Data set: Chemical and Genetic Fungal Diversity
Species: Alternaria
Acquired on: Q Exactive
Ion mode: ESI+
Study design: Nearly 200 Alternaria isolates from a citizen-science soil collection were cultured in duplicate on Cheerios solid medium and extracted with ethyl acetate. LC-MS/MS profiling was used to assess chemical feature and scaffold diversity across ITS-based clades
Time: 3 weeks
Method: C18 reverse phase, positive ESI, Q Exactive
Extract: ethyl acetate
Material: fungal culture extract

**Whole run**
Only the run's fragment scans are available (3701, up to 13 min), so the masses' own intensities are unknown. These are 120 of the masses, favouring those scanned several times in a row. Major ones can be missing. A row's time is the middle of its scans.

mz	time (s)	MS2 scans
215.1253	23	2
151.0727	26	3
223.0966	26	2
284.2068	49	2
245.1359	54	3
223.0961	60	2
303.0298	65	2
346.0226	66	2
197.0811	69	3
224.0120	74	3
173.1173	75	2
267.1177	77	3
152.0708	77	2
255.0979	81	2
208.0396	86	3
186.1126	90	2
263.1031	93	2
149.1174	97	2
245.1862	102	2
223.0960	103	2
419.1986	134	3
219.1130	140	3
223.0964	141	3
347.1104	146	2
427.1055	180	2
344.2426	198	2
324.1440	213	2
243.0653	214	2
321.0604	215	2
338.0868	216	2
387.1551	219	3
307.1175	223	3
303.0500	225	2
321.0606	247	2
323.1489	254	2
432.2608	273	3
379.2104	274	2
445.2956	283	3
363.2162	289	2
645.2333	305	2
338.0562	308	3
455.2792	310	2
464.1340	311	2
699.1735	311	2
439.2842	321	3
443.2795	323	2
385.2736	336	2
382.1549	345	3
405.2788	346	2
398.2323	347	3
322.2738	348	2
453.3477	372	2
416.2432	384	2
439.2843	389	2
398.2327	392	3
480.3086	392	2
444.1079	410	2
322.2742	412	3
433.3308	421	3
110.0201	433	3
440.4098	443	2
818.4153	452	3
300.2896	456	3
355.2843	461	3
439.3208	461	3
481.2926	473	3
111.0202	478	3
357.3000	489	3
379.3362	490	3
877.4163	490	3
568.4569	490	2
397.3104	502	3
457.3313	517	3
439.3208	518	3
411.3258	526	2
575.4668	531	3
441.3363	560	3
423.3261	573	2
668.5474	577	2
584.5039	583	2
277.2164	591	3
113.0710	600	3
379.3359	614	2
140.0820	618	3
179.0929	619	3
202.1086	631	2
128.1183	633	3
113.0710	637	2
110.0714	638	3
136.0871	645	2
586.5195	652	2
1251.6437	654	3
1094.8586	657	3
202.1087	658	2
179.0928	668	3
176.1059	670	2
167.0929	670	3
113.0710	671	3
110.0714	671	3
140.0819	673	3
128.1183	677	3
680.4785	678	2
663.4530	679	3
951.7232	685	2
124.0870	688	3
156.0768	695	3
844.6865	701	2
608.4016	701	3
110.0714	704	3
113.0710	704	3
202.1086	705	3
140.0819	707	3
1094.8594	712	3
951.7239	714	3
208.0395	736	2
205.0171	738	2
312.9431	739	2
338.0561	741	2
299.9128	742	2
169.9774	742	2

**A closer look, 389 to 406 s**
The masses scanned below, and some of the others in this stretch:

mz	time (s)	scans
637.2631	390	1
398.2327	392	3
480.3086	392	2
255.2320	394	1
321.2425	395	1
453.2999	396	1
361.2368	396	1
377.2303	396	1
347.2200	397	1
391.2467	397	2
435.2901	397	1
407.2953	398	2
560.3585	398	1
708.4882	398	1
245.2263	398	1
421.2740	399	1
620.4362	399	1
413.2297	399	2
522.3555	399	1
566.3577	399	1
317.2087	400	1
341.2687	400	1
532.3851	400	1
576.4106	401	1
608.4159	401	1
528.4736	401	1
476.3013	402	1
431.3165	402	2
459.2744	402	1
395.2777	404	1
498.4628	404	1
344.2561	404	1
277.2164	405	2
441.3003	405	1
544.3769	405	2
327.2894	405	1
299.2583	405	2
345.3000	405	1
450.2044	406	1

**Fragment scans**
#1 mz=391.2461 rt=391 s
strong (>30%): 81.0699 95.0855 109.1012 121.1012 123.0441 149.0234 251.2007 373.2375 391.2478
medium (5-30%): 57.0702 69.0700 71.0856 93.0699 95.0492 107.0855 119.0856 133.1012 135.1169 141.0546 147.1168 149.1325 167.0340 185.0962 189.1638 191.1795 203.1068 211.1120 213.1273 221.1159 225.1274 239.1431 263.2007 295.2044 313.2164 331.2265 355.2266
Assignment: Likely formula C23H34O5 ([M+H]+, ion C23H35O5+).
Peak assignments: 57.0702 = C4H9+; 69.0700 = C5H9+; 71.0856 = C5H11+; 81.0699 = C6H9+; 93.0699 = C7H9+; 95.0492 = C6H7O+; 95.0855 = C7H11+; 107.0855 = C8H11+; 109.1012 = C8H13+; 119.0856 = C9H11+; 123.0441 = C7H7O2+; 133.1012 = C10H13+; 135.1169 = C10H15+; 141.0546 = C7H9O3+; 147.1168 = C11H15+; 149.0234 = C8H5O3+; 149.1325 = C11H17+; 167.0340 = C8H7O4+; 185.0962 = C13H13O+; 189.1638 = C14H21+; 191.1795 = C14H23+; 203.1068 = C13H15O2+; 211.1120 = C15H15O+; 213.1273 = C15H17O+; 251.2007 = C16H27O2+; 263.2007 = C17H27O2+; 313.2164 = C21H29O2+; 331.2265 = C21H31O3+; 355.2266 = C23H31O3+; 373.2375 = C23H33O4+; 391.2478 = C23H35O5+ (precursor)

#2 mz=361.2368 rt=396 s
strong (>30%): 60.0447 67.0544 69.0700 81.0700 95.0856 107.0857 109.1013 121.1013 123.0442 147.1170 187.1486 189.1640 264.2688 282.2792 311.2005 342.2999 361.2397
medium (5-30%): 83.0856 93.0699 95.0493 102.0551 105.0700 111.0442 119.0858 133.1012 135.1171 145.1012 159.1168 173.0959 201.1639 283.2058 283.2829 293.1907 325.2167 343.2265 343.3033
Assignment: Likely formula C22H32O4 ([M+H]+, ion C22H33O4+).
Ranked candidates for C22H32O4 [M+H]+: 18% Guignardone Y, COC1CC(O)C2=C(CC3C(C(C)=CCC=C(C)C)CCC3(C)O2)C1=O; 82% other
Peak assignments: 67.0544 = C5H7+; 69.0700 = C5H9+; 81.0700 = C6H9+; 83.0856 = C6H11+; 93.0699 = C7H9+; 95.0493 = C6H7O+; 95.0856 = C7H11+; 105.0700 = C8H9+; 107.0857 = C8H11+; 109.1013 = C8H13+; 111.0442 = C6H7O2+; 119.0858 = C9H11+; 123.0442 = C7H7O2+; 133.1012 = C10H13+; 135.1171 = C10H15+; 145.1012 = C11H13+; 147.1170 = C11H15+; 159.1168 = C12H15+; 173.0959 = C12H13O+; 187.1486 = C14H19+; 189.1640 = C14H21+; 201.1639 = C15H21+; 283.2058 = C20H27O+; 293.1907 = C21H25O+; 311.2005 = C21H27O2+; 325.2167 = C22H29O2+; 343.2265 = C22H31O3+; 361.2397 = C22H33O4+ (precursor)

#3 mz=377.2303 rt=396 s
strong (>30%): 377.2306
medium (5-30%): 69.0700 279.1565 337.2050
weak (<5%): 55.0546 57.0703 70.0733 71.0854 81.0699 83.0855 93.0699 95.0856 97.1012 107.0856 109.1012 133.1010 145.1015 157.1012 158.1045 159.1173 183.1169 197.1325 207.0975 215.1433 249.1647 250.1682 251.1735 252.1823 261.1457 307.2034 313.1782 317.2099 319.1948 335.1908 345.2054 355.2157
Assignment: Likely formula C20H34O5 ([M+Na]+, ion C20H34NaO5+). This scan alone may not settle the call.
Peak assignments: 55.0546 = C4H7+; 57.0703 = C4H9+; 69.0700 = C5H9+; 71.0854 = C5H11+; 81.0699 = C6H9+; 83.0855 = C6H11+; 93.0699 = C7H9+; 95.0856 = C7H11+; 97.1012 = C7H13+; 107.0856 = C8H11+; 109.1012 = C8H13+; 133.1010 = C10H13+; 145.1015 = C11H13+; 157.1012 = C12H13+; 159.1173 = C12H15+; 183.1169 = C14H15+; 197.1325 = C15H17+; 249.1647 = C19H21+; 261.1457 = C14H22NaO3+; 279.1565 = C14H24NaO4+; 317.2099 = C18H30NaO3+; 377.2306 = C20H34NaO5+ (precursor)

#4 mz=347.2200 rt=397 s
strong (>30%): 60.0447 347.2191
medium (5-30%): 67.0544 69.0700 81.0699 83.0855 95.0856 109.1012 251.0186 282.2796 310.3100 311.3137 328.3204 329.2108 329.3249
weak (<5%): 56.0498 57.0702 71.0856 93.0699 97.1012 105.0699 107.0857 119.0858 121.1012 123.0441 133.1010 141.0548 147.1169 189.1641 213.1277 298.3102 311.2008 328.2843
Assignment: Ion formula probably C19H32NaO4+. This scan alone may not settle the call.

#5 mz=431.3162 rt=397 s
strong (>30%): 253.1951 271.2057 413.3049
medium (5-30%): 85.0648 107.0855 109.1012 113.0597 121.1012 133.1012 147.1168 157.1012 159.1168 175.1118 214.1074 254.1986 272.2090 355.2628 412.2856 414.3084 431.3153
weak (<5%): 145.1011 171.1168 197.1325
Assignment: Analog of diosgenin (CC1CCC2(OC1)OC1CC3C4CC=C5CC(O)CCC5(C)C4CCC3(C)C1C2C); mass difference +15.9949, +O. Likely C27H42O4, observed as [M+H]+. The formula is firmer than the structure.
Peak assignments: 107.0855 = C8H11+; 109.1012 = C8H13+; 133.1012 = C10H13+; 145.1011 = C11H13+; 147.1168 = C11H15+; 157.1012 = C12H13+; 159.1168 = C12H15+; 171.1168 = C13H15+; 175.1118 = C12H15O+; 197.1325 = C15H17+; 253.1951 = C19H25+; 271.2057 = C19H27O+; 431.3153 = C27H43O4+ (precursor)

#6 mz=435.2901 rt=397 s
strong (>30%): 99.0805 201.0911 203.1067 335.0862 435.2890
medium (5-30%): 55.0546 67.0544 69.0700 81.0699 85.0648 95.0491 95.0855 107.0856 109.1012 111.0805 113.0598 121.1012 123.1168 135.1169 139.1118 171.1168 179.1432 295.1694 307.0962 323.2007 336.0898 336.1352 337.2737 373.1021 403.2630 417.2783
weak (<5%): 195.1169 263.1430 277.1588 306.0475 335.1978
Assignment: Ion formula probably C29H39O3+. Another ion of the same compound would help confirm this.
Peak assignments: 55.0546 = C4H7+; 67.0544 = C5H7+; 69.0700 = C5H9+; 81.0699 = C6H9+; 85.0648 = C5H9O+; 95.0491 = C6H7O+; 95.0855 = C7H11+; 99.0805 = C6H11O+; 107.0856 = C8H11+; 109.1012 = C8H13+; 111.0805 = C7H11O+; 113.0598 = C6H9O2+; 123.1168 = C9H15+; 135.1169 = C10H15+; 139.1118 = C9H15O+; 171.1168 = C13H15+; 179.1432 = C12H19O+; 195.1169 = C15H15+; 201.0911 = C13H13O2+; 203.1067 = C13H15O2+; 263.1430 = C19H19O+; 277.1588 = C20H21O+; 295.1694 = C20H23O2+; 323.2007 = C22H27O2+; 403.2630 = C28H35O2+; 417.2783 = C29H37O2+; 435.2890 = C29H39O3+ (precursor)

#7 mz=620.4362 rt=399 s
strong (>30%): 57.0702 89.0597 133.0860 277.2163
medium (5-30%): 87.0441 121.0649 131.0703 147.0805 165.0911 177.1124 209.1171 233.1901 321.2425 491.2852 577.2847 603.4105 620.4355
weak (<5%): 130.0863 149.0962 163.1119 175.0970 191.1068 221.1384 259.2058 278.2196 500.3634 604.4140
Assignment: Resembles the [M+NH4]+ spectrum of Nonoxynol-9 (CCCCCCCCCc1ccc(OCCOCCOCCOCCOCCOCCOCCOCCOCCO)cc1, m/z 634.4525); the precursor differs by -CH2. So [M+NH4]+ of C32H58O10. Likely change: one CH2 fewer (demethylated form or lower homolog). Treat the relationship as a lead only.
Peak assignments: 57.0702 = C4H9+; 87.0441 = C4H7O2+; 89.0597 = C4H9O2+; 121.0649 = C8H9O+; 131.0703 = C6H11O3+; 133.0860 = C6H13O3+; 147.0805 = C10H11O+; 149.0962 = C10H13O+; 163.1119 = C11H15O+; 165.0911 = C10H13O2+; 175.0970 = C8H15O4+; 177.1124 = C8H17O4+; 191.1068 = C12H15O2+; 209.1171 = C12H17O3+; 221.1384 = C10H21O5+; 233.1901 = C16H25O+; 259.2058 = C18H27O+; 277.2163 = C18H29O2+; 321.2425 = C20H33O3+; 491.2852 = C24H43O10+; 603.4105 = C32H59O10+; 620.4355 = C32H62NO10+ (precursor)

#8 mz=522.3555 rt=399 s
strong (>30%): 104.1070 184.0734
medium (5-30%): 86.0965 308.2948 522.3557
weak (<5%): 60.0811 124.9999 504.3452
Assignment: Level 3: LPC 18:1 | C26H52NO7P | [M+H]+. The chain is known only by its carbons and double bonds.
Peak assignments: 86.0965 = C5H12N+; 104.1070 = C5H14NO+; 124.9999 = C2H6O4P+; 184.0734 = C5H15NO4P+; 308.2948 = C20H38NO+; 504.3452 = C26H51NO6P+; 522.3557 = C26H53NO7P+ (precursor)

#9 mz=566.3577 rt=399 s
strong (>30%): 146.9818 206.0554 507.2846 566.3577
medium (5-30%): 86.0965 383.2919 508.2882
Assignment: The ion is C29H54NNaO6P+. Another ion of the same compound would help confirm this.
Peak assignments: 86.0965 = C5H12N+; 146.9818 = C2H5NaO4P+; 206.0554 = C5H14NNaO4P+; 507.2846 = C26H45NaO6P+; 566.3577 = C29H54NNaO6P+ (precursor)

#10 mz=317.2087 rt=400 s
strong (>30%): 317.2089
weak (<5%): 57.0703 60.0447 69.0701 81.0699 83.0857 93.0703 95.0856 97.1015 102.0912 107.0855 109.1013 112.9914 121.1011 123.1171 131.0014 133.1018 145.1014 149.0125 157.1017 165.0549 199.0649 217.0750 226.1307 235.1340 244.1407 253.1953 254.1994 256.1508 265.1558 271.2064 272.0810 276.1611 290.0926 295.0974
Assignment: Ion formula probably C18H30NaO3+. This scan alone may not settle the call.

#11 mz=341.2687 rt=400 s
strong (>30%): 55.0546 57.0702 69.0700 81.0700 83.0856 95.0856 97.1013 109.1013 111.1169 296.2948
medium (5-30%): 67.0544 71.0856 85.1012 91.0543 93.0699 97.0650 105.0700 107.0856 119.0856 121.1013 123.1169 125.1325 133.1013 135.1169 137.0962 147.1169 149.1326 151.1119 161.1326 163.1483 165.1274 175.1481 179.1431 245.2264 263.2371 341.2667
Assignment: The ion is C20H37O4+.
Peak assignments: 55.0546 = C4H7+; 57.0702 = C4H9+; 67.0544 = C5H7+; 69.0700 = C5H9+; 71.0856 = C5H11+; 81.0700 = C6H9+; 83.0856 = C6H11+; 85.1012 = C6H13+; 91.0543 = C7H7+; 93.0699 = C7H9+; 95.0856 = C7H11+; 97.0650 = C6H9O+; 97.1013 = C7H13+; 105.0700 = C8H9+; 107.0856 = C8H11+; 109.1013 = C8H13+; 111.1169 = C8H15+; 119.0856 = C9H11+; 123.1169 = C9H15+; 125.1325 = C9H17+; 133.1013 = C10H13+; 135.1169 = C10H15+; 137.0962 = C9H13O+; 147.1169 = C11H15+; 149.1326 = C11H17+; 151.1119 = C10H15O+; 161.1326 = C12H17+; 163.1483 = C12H19+; 165.1274 = C11H17O+; 175.1481 = C13H19+; 179.1431 = C12H19O+; 245.2264 = C18H29+; 263.2371 = C18H31O+; 341.2667 = C20H37O4+ (precursor)

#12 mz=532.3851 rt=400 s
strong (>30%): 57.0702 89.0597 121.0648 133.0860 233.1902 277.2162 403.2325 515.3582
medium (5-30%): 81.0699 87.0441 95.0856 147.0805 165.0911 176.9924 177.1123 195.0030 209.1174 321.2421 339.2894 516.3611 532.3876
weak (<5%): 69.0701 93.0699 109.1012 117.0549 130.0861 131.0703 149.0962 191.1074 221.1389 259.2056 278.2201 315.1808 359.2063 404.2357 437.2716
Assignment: Likely CC(C)(C)CC(C)(C)c1ccc(OCCOCCOCCOCCOCCOCCOCCO)cc1 (C28H50O8, [M+NH4]+).
Ranked candidates for C28H50O8 [M+NH4]+: 74% CC(C)(C)CC(C)(C)c1ccc(OCCOCCOCCOCCOCCOCCOCCO)cc1; 26% other
Peak assignments: 57.0702 = C4H9+ from *C(C)(C)C; 81.0699 = C6H9+; 87.0441 = C4H7O2+; 93.0699 = C7H9+; 95.0856 = C7H11+; 121.0648 = C8H9O+; 147.0805 = C10H11O+; 149.0962 = C10H13O+; 165.0911 = C10H13O2+; 209.1174 = C12H17O3+; 233.1902 = C16H25O+ from *CCOc1ccc(C(C)(C)CC(C)(C)C)cc1; 277.2162 = C18H29O2+ from *CCOCCOc1ccc(C(C)(C)CC(C)(C)C)cc1; 315.1808 = C16H27O6+; 339.2894 = C21H39O3+; 403.2325 = C20H35O8+ from *c1ccc(OCCOCCOCCOCCOCCOCCOCCO)cc1; 515.3582 = C28H51O8+; 532.3876 = C28H54NO8+ (precursor)

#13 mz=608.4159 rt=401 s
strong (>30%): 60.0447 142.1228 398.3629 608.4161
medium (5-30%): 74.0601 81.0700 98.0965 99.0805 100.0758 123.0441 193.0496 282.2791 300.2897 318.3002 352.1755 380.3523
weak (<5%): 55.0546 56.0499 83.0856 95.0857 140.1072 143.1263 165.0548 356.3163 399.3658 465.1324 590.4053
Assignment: Likely formula C34H57NO8 ([M+H]+, ion C34H58NO8+).
Peak assignments: 60.0447 = C2H6NO+; 74.0601 = C3H8NO+; 81.0700 = C6H9+; 83.0856 = C6H11+; 95.0857 = C7H11+; 98.0965 = C6H12N+; 99.0805 = C6H11O+; 100.0758 = C5H10NO+; 123.0441 = C7H7O2+; 140.1072 = C8H14NO+; 142.1228 = C8H16NO+; 165.0548 = C9H9O3+; 193.0496 = C10H9O4+; 282.2791 = C18H36NO+; 300.2897 = C18H38NO2+; 318.3002 = C18H40NO3+; 352.1755 = C18H26NO6+; 380.3523 = C24H46NO2+; 398.3629 = C24H48NO3+; 608.4161 = C34H58NO8+ (precursor)

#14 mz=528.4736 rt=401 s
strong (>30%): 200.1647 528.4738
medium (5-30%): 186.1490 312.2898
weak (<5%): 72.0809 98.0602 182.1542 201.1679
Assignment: Ion formula probably C30H62N3O4+.
Peak assignments: 72.0809 = C4H10N+; 182.1542 = C11H20NO+; 186.1490 = C10H20NO2+; 200.1647 = C11H22NO2+; 312.2898 = C19H38NO2+; 528.4738 = C30H62N3O4+ (precursor)

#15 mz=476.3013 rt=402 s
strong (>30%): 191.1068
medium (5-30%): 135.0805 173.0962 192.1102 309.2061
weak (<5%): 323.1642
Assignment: Likely CCCCOCCOCC(O)COc1ccc(C(C)(C)c2ccc(OCC3CO3)cc2)cc1 (C27H38O6, [M+NH4]+).
Ranked candidates for C27H38O6 [M+NH4]+: 78% CCCCOCCOCC(O)COc1ccc(C(C)(C)c2ccc(OCC3CO3)cc2)cc1; 22% other
Peak assignments: 135.0805 = C9H11O+; 173.0962 = C12H13O+; 191.1068 = C12H15O2+ from *C(C)(C)c1ccc(OCC2CO2)cc1; 309.2061 = C18H29O4+ from *C(C)(C)c1ccc(OCC(O)COCCOCCCC)cc1

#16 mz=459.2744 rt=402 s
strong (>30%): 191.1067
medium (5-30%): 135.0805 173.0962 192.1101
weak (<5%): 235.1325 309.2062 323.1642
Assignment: Appears at about the same time as scan 15, and the two masses fit one molecule, C27H38O6, as [M+NH4]+ there and [M+H]+ here. Likely CCCCOCCOCC(O)COc1ccc(C(C)(C)c2ccc(OCC3CO3)cc2)cc1 (C27H38O6, [M+H]+).
Ranked candidates for C27H38O6 [M+H]+: 71% CCCCOCCOCC(O)COc1ccc(C(C)(C)c2ccc(OCC3CO3)cc2)cc1; 29% other
Peak assignments: 135.0805 = C9H11O+; 173.0962 = C12H13O+; 191.1067 = C12H15O2+ from *C(C)(C)c1ccc(OCC2CO2)cc1; 309.2062 = C18H29O4+ from *C(C)(C)c1ccc(OCC(O)COCCOCCCC)cc1

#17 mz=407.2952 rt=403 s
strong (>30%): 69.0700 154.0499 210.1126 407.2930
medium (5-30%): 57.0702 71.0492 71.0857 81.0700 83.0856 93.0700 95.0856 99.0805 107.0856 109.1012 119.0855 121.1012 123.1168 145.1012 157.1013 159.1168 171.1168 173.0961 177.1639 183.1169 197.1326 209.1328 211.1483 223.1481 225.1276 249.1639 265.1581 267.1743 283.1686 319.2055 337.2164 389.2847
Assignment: Precursor loses H2O to 389.2847. Small ions: 171.1168 C13H15+, 159.1168 C12H15+, 157.1013 C12H13+, 154.0499 C7H8NO3+, 145.1012 C11H13+, 123.1168 C9H15+, 119.0855 C9H11+, 109.1012 C8H13+, 107.0856 C8H11+, 99.0805 C6H11O+, 95.0856 C7H11+, 93.0700 C7H9+, 83.0856 C6H11+, 81.0700 C6H9+, 71.0857 C5H11+, 71.0492 C4H7O+, 69.0700 C5H9+, 57.0702 C4H9+.

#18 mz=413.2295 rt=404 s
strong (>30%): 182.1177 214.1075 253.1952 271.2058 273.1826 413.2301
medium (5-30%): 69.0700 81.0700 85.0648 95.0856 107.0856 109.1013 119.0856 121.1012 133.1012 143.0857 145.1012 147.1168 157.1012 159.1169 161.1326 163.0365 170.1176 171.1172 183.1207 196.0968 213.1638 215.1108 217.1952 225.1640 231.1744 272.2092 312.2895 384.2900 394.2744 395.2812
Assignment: This mass peaks at the same time as that of scan 1, and the two masses fit one molecule, C23H34O5, as [M+H]+ there and [M+Na]+ here. That would make the ion C23H34NaO5+.
Peak assignments: 69.0700 = C5H9+; 81.0700 = C6H9+; 85.0648 = C5H9O+; 95.0856 = C7H11+; 107.0856 = C8H11+; 109.1013 = C8H13+; 119.0856 = C9H11+; 133.1012 = C10H13+; 143.0857 = C11H11+; 145.1012 = C11H13+; 147.1168 = C11H15+; 157.1012 = C12H13+; 159.1169 = C12H15+; 161.1326 = C12H17+; 163.0365 = C7H8NaO3+; 171.1172 = C13H15+; 213.1638 = C16H21+; 217.1952 = C16H25+; 225.1640 = C17H21+; 231.1744 = C16H23O+; 253.1952 = C19H25+; 271.2058 = C19H27O+; 273.1826 = C16H26NaO2+; 413.2301 = C23H34NaO5+ (precursor)

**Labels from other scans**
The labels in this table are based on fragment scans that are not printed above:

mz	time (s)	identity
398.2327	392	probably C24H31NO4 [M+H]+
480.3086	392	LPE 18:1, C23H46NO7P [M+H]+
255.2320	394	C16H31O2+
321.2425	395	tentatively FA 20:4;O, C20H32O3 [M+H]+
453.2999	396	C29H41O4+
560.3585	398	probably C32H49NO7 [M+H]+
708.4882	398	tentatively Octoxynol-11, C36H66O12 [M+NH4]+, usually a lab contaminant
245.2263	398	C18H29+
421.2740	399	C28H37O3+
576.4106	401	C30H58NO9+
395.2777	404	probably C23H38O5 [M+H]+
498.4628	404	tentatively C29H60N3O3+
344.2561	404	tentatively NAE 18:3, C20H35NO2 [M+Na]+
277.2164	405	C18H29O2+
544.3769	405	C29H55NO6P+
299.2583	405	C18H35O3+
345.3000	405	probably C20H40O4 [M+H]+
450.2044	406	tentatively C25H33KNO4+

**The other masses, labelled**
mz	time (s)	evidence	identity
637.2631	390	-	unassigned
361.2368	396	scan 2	probably C22H32O4 [M+H]+
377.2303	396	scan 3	probably C20H34O5 [M+Na]+
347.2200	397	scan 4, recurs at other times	tentatively C19H32NaO4+ (perhaps background, or a peak's tail)
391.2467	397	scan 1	probably C23H34O5 [M+H]+
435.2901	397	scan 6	tentatively C29H39O3+
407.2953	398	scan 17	unassigned
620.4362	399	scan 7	probably C32H58O10 [M+NH4]+
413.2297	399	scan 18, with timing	probably [M+Na]+ of the molecule that gives 391.2467 (C23H34O5)
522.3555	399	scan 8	LPC 18:1, C26H52NO7P [M+H]+
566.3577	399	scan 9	probably C29H54NNaO6P+
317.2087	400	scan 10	tentatively C18H30NaO3+
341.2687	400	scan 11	C20H37O4+
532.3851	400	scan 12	likely CC(C)(C)CC(C)(C)c1ccc(OCCOCCOCCOCCOCCOCCOCCO)cc1, C28H50O8 [M+NH4]+, usually a lab contaminant
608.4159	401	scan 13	probably C34H57NO8 [M+H]+
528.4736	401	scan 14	tentatively C30H62N3O4+
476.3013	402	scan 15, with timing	probably [M+NH4]+ of the molecule that gives 459.2744 (C27H38O6), usually a lab contaminant
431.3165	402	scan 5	probably C27H42O4 [M+H]+
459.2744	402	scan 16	likely CCCCOCCOCC(O)COc1ccc(C(C)(C)c2ccc(OCC3CO3)cc2)cc1, C27H38O6 [M+H]+, usually a lab contaminant
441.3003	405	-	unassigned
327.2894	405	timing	probably [M+H-H2O]+ of the molecule that gives 345.3000 (C20H40O4)

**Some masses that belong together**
- At 397 s, 2 masses probably come from one molecule, C23H34O5: 391.2467 [M+H]+ and 413.2297 [M+Na]+.
- At 402 s, 2 masses probably come from one molecule, likely CCCCOCCOCC(O)COc1ccc(C(C)(C)c2ccc(OCC3CO3)cc2)cc1 (C27H38O6), usually a lab contaminant: 459.2744 [M+H]+ and 476.3013 [M+NH4]+.
- At 405 s, 2 masses probably come from one molecule, C20H40O4: 345.3000 [M+H]+ and 327.2894 [M+H-H2O]+.